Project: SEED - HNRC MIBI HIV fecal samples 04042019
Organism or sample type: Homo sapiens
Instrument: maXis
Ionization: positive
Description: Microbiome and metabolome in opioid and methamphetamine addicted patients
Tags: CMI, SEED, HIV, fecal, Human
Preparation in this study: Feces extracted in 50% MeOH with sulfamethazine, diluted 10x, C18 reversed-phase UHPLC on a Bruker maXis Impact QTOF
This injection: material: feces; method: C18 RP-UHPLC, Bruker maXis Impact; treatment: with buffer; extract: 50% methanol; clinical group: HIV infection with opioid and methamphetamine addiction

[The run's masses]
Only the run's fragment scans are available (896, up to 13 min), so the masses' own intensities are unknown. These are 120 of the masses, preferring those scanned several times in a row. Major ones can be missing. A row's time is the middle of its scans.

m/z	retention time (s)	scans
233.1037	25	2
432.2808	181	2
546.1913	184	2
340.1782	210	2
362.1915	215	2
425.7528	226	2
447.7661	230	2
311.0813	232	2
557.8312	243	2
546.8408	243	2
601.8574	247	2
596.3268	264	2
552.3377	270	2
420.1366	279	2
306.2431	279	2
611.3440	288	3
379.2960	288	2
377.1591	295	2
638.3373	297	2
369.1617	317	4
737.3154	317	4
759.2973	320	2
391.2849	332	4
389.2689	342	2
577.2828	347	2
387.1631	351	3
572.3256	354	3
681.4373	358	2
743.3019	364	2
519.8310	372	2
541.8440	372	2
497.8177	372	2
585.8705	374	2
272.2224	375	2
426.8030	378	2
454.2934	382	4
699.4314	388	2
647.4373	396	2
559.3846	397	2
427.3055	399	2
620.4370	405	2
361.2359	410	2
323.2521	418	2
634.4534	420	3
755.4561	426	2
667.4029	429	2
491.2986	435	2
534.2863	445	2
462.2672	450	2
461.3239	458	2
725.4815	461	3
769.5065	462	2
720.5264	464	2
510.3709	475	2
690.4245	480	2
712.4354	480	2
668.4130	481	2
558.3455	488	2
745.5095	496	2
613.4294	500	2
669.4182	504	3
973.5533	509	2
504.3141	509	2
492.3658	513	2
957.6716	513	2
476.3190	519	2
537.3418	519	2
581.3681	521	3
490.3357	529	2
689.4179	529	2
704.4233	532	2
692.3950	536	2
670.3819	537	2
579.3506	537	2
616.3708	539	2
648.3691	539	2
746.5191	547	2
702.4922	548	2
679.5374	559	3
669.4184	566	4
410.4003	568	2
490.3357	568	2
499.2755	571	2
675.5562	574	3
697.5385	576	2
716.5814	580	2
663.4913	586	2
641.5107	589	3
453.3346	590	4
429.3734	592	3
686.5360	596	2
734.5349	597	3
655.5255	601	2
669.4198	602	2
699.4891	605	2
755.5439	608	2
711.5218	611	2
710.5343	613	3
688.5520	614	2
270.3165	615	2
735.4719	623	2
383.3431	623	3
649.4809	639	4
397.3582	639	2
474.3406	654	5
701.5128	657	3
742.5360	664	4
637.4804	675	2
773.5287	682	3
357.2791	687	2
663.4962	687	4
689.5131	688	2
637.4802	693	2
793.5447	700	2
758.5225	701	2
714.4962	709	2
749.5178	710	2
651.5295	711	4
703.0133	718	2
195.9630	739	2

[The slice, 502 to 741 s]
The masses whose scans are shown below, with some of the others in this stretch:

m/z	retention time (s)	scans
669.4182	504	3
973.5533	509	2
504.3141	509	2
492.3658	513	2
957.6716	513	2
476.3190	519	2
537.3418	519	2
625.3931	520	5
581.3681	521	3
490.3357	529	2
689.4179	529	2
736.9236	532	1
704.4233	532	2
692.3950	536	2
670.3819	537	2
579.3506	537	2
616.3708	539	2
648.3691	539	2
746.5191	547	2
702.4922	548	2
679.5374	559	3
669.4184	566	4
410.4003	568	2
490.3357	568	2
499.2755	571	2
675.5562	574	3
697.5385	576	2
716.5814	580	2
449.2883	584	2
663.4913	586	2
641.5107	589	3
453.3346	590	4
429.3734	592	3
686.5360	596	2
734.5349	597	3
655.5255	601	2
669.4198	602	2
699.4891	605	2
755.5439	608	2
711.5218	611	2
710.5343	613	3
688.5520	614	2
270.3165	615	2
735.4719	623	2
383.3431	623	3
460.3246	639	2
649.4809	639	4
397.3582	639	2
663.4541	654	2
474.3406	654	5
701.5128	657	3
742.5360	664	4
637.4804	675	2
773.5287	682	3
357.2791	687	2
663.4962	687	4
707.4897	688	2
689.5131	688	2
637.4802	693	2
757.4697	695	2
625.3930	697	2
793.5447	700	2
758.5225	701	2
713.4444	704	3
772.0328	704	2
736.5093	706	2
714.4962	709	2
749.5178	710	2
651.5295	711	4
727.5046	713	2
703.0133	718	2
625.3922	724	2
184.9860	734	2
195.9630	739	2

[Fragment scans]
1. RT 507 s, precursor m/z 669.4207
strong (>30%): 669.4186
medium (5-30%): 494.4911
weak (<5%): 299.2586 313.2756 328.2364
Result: Ion formula probably C34H62NaO11+. Another ion of the same compound would help confirm this.

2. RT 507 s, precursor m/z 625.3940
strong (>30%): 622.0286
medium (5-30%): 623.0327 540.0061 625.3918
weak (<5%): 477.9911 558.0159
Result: Ion formula probably C32H58NaO10+. Another ion of the same compound would help confirm this. Much of the strong signal is not assigned to this ion.

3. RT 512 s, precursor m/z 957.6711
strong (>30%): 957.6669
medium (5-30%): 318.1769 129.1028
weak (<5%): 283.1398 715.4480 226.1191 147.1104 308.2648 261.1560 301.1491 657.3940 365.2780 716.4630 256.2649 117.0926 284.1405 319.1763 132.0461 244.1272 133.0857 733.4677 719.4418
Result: Low-mass fragments fit 129.1028 C6H13N2O+.

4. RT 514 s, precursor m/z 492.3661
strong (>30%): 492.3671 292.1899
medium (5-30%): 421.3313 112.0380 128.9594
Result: Ion C27H51NNaO5+, likely [M+Na]+ of C27H51NO5; structure open. A better scan would help confirm this.
Assigned peaks: 492.3671 C27H51NNaO5+ (precursor); 292.1899 C15H27NNaO3+; 112.0380 C3H7NNaO2+

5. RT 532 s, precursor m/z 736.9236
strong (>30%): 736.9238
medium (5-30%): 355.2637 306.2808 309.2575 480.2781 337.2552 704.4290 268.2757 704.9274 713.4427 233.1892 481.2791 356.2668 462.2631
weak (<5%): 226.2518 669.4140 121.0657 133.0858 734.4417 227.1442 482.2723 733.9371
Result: Low-mass fragments fit 121.0657 C8H9O+.

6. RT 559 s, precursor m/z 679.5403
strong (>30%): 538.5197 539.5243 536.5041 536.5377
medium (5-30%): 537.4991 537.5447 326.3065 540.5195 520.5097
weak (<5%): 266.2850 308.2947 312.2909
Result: [M+H]+ of PE-Cer 34:0;O3, C36H75N2O7P.
Assigned peaks: 538.5197 C34H68NO3+; 537.4991 C33H65N2O3+; 536.5041 C34H66NO3+; 520.5097 C34H66NO2+; 326.3065 C20H40NO2+

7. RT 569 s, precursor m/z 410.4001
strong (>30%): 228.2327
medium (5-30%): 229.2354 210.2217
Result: Ion formula C26H52NO2+; adduct and structure open.
Assigned peaks: 228.2327 C14H30NO+; 210.2217 C14H28N+

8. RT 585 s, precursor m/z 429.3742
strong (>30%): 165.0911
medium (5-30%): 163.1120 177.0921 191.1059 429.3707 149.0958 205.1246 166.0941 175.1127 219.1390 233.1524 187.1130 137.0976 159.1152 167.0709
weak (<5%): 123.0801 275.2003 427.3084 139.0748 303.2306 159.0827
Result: Ion formula C29H49O2+; adduct and structure open. Class: Prenol lipids.
Ranked candidates: Cc1c(C)c2c(c(C)c1O)C=CC(C)(CCCC(C)CCCC(C)CCCC(C)C)O2 as [M+H]+ 12%; Tocopherylquinone, CC1=C(C)C(=O)C(CCC(C)(O)CCCC(C)CCCC(C)CCCC(C)C)=C(C)C1=O as [M+H-H2O]+ 9%; Cc1c(C)c2c(c(C)c1O)CCC(C)(CCCC(C)CCCC(C)CCCC(C)(C)O)O2 as [M+H-H2O]+ 4%; 13-hydroxy-alpha-tocopherol, Cc1c(C)c2c(c(C)c1O)CCC(C)(CCCC(C)CCCC(C)CCCC(C)CO)O2 as [M+H-H2O]+ 3%; none of these 72%
Assigned peaks: 429.3707 C29H49O2+ (precursor); 275.2003 C18H27O2+; 219.1390 C14H19O2+; 187.1130 C13H15O+; 177.0921 C11H13O2+; 175.1127 C12H15O+; 165.0911 C10H13O2+; 163.1120 C11H15O+; 149.0958 C10H13O+; 123.0801 C8H11O+

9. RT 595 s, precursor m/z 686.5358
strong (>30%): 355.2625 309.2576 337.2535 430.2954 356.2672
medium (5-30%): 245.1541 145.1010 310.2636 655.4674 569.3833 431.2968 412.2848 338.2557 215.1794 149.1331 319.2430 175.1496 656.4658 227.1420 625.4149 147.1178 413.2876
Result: Ion C42H72NO6+, likely [M+H]+ of C42H71NO6; structure open. Class: Steroids and steroid derivatives.
Ranked candidates for C42H71NO6 [M+H]+: CCCCCCCCCCCCCCCC(=O)OC1CCC2(C)C(CCC3C2CC(=O)C2(C)C(C(C)CCC(=O)NCC(=O)O)CCC32)C1 (in silico) 18%; none of these 82%
Assigned peaks: 430.2954 C26H40NO4+; 412.2848 C26H38NO3+; 355.2625 C24H35O2+; 337.2535 C24H33O+; 319.2430 C24H31+; 309.2576 C23H33+; 245.1541 C16H21O2+; 215.1794 C16H23+; 175.1496 C13H19+; 149.1331 C11H17+; 147.1178 C11H15+; 145.1010 C11H13+

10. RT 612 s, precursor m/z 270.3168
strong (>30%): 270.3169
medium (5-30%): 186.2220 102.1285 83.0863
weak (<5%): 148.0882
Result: Ion formula C18H40N+; adduct and structure open.
Assigned peaks: 270.3169 C18H40N+ (precursor); 186.2220 C12H28N+ (C6H12 lost); 102.1285 C6H16N+; 83.0863 C6H11+

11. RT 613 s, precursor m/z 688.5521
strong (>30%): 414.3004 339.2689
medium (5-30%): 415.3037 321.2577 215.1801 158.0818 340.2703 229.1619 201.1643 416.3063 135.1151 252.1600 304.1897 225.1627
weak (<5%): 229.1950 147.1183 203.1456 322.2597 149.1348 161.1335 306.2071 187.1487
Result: Ion C42H74NO6+, likely [M+H]+ of C42H73NO6; structure open.
Ranked candidates for C42H73NO6 [M+H]+: CCCCCCCCCCCCCCCC(=O)OC1CCC2(C)C(CCC3C2CC(O)C2(C)C(C(C)CCC(=O)NCC(=O)O)CCC32)C1 45%; none of these 55%
Assigned peaks: 414.3004 C26H40NO3+; 339.2689 C24H35O+; 321.2577 C24H33+; 306.2071 C18H28NO3+; 252.1600 C14H22NO3+; 229.1950 C17H25+; 215.1801 C16H23+; 201.1643 C15H21+; 187.1487 C14H19+; 161.1335 C12H17+; 158.0818 C7H12NO3+

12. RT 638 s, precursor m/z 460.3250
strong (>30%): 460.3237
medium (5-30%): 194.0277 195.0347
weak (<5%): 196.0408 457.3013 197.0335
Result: Tentative formulas, best first: C28H46NO2S+ 0.54. The first would be C28H45NO2S as [M+H]+.

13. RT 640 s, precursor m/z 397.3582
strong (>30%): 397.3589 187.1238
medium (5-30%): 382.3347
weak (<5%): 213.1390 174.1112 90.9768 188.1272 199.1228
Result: Level 4: C27H45N2+.
Assigned peaks: 397.3589 C27H45N2+ (precursor); 382.3347 C26H42N2+•; 213.1390 C14H17N2+; 199.1228 C13H15N2+; 187.1238 C12H15N2+

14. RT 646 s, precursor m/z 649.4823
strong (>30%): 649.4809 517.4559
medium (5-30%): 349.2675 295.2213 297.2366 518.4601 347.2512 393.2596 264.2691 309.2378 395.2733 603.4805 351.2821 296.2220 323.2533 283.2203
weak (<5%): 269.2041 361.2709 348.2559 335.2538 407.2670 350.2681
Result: Tentative formulas, best first: C34H69N2O7S+ 0.78. Under C34H69N2O7S+: assigned ions: 603.4805 C33H67N2O5S+, 517.4559 C33H61N2S+, 393.2596 C18H37N2O7+, 361.2709 C18H37N2O5+, 349.2675 C21H37N2S+, 347.2512 C21H35N2S+, 323.2533 C19H35N2S+, 297.2366 C17H33N2S+, 295.2213 C17H31N2S+, 283.2203 C16H31N2S+, 269.2041 C15H29N2S+, 264.2691 C18H34N+.

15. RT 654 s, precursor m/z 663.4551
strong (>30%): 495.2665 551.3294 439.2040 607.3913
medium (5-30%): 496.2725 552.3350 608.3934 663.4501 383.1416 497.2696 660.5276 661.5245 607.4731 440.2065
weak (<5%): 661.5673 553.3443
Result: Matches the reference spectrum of Tris(2,4-di-tert-butylphenyl)phosphate. Formula C42H63O4P, ion [M+H]+, structure CC(C)(C)c1ccc(OP(=O)(Oc2ccc(C(C)(C)C)cc2C(C)(C)C)Oc2ccc(C(C)(C)C)cc2C(C)(C)C)c(C(C)(C)C)c1.
Assigned peaks: 663.4501 C42H64O4P+ (precursor); 607.3913 C38H56O4P+ (C4H8 lost); 551.3294 C34H48O4P+; 495.2665 C30H40O4P+; 439.2040 C26H32O4P+; 383.1416 C22H24O4P+

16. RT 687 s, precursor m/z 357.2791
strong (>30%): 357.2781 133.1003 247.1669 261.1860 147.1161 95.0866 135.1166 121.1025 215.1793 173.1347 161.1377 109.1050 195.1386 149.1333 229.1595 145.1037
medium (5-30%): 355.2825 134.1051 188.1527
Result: Ion formula C24H37O2+; adduct and structure open.

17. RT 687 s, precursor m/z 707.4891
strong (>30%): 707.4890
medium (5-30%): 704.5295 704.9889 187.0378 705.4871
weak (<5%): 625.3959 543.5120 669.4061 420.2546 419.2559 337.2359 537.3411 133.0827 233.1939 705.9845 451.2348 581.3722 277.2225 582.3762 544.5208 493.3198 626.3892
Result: Ion formula probably C45H71O2S2+. A better scan would help confirm this.

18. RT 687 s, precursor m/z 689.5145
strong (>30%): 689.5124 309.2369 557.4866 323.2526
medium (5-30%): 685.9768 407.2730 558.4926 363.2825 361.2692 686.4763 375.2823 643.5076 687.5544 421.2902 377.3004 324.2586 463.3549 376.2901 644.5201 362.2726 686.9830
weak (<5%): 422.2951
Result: Tentative formulas, best first: C37H73N2O7S+ 0.57. Under C37H73N2O7S+: fragments: 643.5076 C36H71N2O5S+, 557.4866 C36H65N2S+, 421.2902 C20H41N2O7+, 376.2901 C20H42NO3S+, 363.2825 C22H39N2S+, 323.2526 C19H35N2S+, 309.2369 C18H33N2S+.

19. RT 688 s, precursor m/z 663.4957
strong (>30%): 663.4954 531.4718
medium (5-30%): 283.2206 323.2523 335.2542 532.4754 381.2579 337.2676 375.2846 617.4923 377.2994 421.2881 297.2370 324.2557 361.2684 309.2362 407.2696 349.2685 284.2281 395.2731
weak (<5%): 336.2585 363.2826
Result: Neutral losses: CH2O2 to 617.4923.

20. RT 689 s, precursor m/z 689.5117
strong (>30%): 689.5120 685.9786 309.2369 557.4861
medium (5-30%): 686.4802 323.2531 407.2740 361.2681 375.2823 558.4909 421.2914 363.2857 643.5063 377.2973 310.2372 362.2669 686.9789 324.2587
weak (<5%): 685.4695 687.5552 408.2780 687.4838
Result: Neutral losses: CH2O2 to 643.5063.

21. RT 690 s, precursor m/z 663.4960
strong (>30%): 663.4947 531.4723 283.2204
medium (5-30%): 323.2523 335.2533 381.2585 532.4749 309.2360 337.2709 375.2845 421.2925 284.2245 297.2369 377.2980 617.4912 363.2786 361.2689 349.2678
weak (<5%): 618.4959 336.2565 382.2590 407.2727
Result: Neutral losses: CH2O2 to 617.4912.

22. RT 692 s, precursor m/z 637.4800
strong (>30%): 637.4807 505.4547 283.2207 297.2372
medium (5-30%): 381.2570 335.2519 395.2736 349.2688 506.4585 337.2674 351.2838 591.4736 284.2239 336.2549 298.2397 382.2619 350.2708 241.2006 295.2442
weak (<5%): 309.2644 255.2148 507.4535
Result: Neutral losses: CH2O2 to 591.4736.

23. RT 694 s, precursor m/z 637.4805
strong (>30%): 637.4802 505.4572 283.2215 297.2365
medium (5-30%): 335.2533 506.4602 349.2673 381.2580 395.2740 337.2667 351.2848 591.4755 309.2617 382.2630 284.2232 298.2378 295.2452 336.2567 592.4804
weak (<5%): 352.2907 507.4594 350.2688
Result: Neutral losses: CH2O2 to 591.4755.

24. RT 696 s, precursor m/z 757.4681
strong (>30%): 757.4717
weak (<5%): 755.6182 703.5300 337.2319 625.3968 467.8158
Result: Ion formula probably C38H70NaO13+. Another ion of the same compound would help confirm this.

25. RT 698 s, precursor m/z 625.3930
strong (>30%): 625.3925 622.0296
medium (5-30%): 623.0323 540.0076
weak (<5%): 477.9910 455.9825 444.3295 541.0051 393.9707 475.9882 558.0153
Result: Ion formula C32H58NaO10+; adduct and structure open. Another ion of the same compound would help confirm this.

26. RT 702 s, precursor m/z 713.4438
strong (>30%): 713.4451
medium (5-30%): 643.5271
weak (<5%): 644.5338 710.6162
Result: Ion formula C36H66NaO12+; adduct and structure open. Another ion of the same compound would help confirm this.

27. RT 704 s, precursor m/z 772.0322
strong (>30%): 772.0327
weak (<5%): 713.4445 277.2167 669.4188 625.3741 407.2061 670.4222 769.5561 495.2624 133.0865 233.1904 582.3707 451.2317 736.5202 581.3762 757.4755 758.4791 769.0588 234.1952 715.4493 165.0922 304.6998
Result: Low-mass fragments fit 165.0922 C10H13O2+, 133.0865 C6H13O3+. Commonly read as 133.0865 (polyethylene glycol unit), though other structures fit.

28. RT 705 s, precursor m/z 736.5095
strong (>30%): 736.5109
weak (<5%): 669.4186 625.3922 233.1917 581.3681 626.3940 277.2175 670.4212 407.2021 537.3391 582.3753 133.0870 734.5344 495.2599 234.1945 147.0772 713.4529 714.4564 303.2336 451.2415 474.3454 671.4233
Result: Low-mass fragments fit 147.0772 C5H11N2O3+, 133.0870 C6H13O3+. Commonly read as 133.0870 (polyethylene glycol unit), though other structures fit.

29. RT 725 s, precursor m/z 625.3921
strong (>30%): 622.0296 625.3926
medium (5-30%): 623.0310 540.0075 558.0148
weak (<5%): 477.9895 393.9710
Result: Ion formula C32H58NaO10+; adduct and structure open. Another ion of the same compound would help confirm this. Much of the strong signal is not assigned to this ion.

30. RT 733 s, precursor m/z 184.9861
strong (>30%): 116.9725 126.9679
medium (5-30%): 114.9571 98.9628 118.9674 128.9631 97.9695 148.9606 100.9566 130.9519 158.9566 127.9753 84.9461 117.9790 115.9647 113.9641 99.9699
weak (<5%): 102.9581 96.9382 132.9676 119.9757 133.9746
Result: Likely inorganic or metal-containing ion.

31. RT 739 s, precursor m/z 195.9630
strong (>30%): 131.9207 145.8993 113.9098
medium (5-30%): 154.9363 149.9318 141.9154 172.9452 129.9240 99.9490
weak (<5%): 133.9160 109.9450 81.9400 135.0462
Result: Likely inorganic or metal-containing ion.

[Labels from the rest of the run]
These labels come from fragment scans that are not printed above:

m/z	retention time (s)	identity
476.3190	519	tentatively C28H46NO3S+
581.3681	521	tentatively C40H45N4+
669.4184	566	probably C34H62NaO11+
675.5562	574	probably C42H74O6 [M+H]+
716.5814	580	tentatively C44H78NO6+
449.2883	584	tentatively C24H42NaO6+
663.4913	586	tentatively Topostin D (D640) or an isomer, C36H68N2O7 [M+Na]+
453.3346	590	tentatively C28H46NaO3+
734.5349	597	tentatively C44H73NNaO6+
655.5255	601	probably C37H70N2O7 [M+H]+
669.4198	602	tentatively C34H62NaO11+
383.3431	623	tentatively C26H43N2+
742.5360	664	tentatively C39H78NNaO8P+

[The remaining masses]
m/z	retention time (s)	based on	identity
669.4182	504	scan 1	tentatively C34H62NaO11+
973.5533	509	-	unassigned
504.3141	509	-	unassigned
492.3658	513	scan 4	probably C27H51NO5 [M+Na]+
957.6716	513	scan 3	unassigned
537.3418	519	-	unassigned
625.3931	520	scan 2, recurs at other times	tentatively C32H58NaO10+ (the spectrum may be mixed) (perhaps background, or a peak's tail)
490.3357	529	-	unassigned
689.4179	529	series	likely an ethoxylated polymer, one of a series with steps of C2H4O
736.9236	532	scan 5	unassigned
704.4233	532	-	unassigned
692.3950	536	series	likely an ethoxylated polymer, one of a series with steps of C2H4O
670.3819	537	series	likely an ethoxylated polymer, one of a series with steps of C2H4O
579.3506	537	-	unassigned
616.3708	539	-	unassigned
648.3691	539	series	likely an ethoxylated polymer, one of a series with steps of C2H4O
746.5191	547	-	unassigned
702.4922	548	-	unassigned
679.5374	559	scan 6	PE-Cer 34:0;O3, C36H75N2O7P [M+H]+
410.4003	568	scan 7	C26H52NO2+
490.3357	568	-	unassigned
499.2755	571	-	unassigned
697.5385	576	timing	probably [M+Na]+ of the molecule that gives 675.5562 (C42H74O6)
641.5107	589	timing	probably [M+H]+ of the molecule that gives 663.4913 (tentatively Topostin D (D640) or an isomer)
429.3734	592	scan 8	C29H49O2+
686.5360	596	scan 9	probably C42H71NO6 [M+H]+
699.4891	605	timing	probably [M+2Na-H]+ of the molecule that gives 655.5255 (C37H70N2O7)
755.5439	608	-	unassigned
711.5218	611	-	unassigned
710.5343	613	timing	probably [M+Na]+ of the molecule that gives 688.5520 (C42H73NO6)
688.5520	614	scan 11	probably C42H73NO6 [M+H]+
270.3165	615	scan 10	C18H40N+
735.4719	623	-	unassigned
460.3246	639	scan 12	unassigned
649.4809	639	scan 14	unassigned
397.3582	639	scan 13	C27H45N2+
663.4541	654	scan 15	putatively Tris(2,4-di-tert-butylphenyl)phosphate, C42H63O4P [M+H]+, usually a lab contaminant
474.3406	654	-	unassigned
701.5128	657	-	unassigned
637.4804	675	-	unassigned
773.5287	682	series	likely an ethoxylated polymer, one of a series with steps of C2H4O
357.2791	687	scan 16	probably C24H37O2+
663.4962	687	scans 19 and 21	unassigned
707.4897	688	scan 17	tentatively C45H71O2S2+, in a PEG-type series, so probably a contaminant
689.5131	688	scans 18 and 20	unassigned
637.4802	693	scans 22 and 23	unassigned
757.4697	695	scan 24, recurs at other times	tentatively C38H70NaO13+ (perhaps background, or a peak's tail)
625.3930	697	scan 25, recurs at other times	probably C32H58NaO10+ (perhaps background, or a peak's tail)
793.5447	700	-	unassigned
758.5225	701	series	likely an ethoxylated polymer, one of a series with steps of C2H4O
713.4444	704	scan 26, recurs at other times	probably C36H66NaO12+ (perhaps background, or a peak's tail)
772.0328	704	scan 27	unassigned
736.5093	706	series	likely an ethoxylated polymer, one of a series with steps of C2H4O
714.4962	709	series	likely an ethoxylated polymer, one of a series with steps of C2H4O
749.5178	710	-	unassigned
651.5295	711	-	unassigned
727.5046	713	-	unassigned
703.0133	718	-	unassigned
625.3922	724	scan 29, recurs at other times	probably C32H58NaO10+ (the spectrum may be mixed) (perhaps background, or a peak's tail)
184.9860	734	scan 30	probably an inorganic or metal-containing ion
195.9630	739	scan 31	probably an inorganic or metal-containing ion

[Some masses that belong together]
- At 574 s, 2 masses probably come from one molecule, C42H74O6: 675.5562 [M+H]+ and 697.5385 [M+Na]+.
- At 586 s, 2 masses probably come from one molecule, tentatively Topostin D (D640) or an isomer (C36H68N2O7): 663.4913 [M+Na]+ and 641.5107 [M+H]+.
- At 601 s, 2 masses probably come from one molecule, C37H70N2O7: 655.5255 [M+H]+ and 699.4891 [M+2Na-H]+.
- At 614 s, 2 masses probably come from one molecule, C42H73NO6: 688.5520 [M+H]+ and 710.5343 [M+Na]+.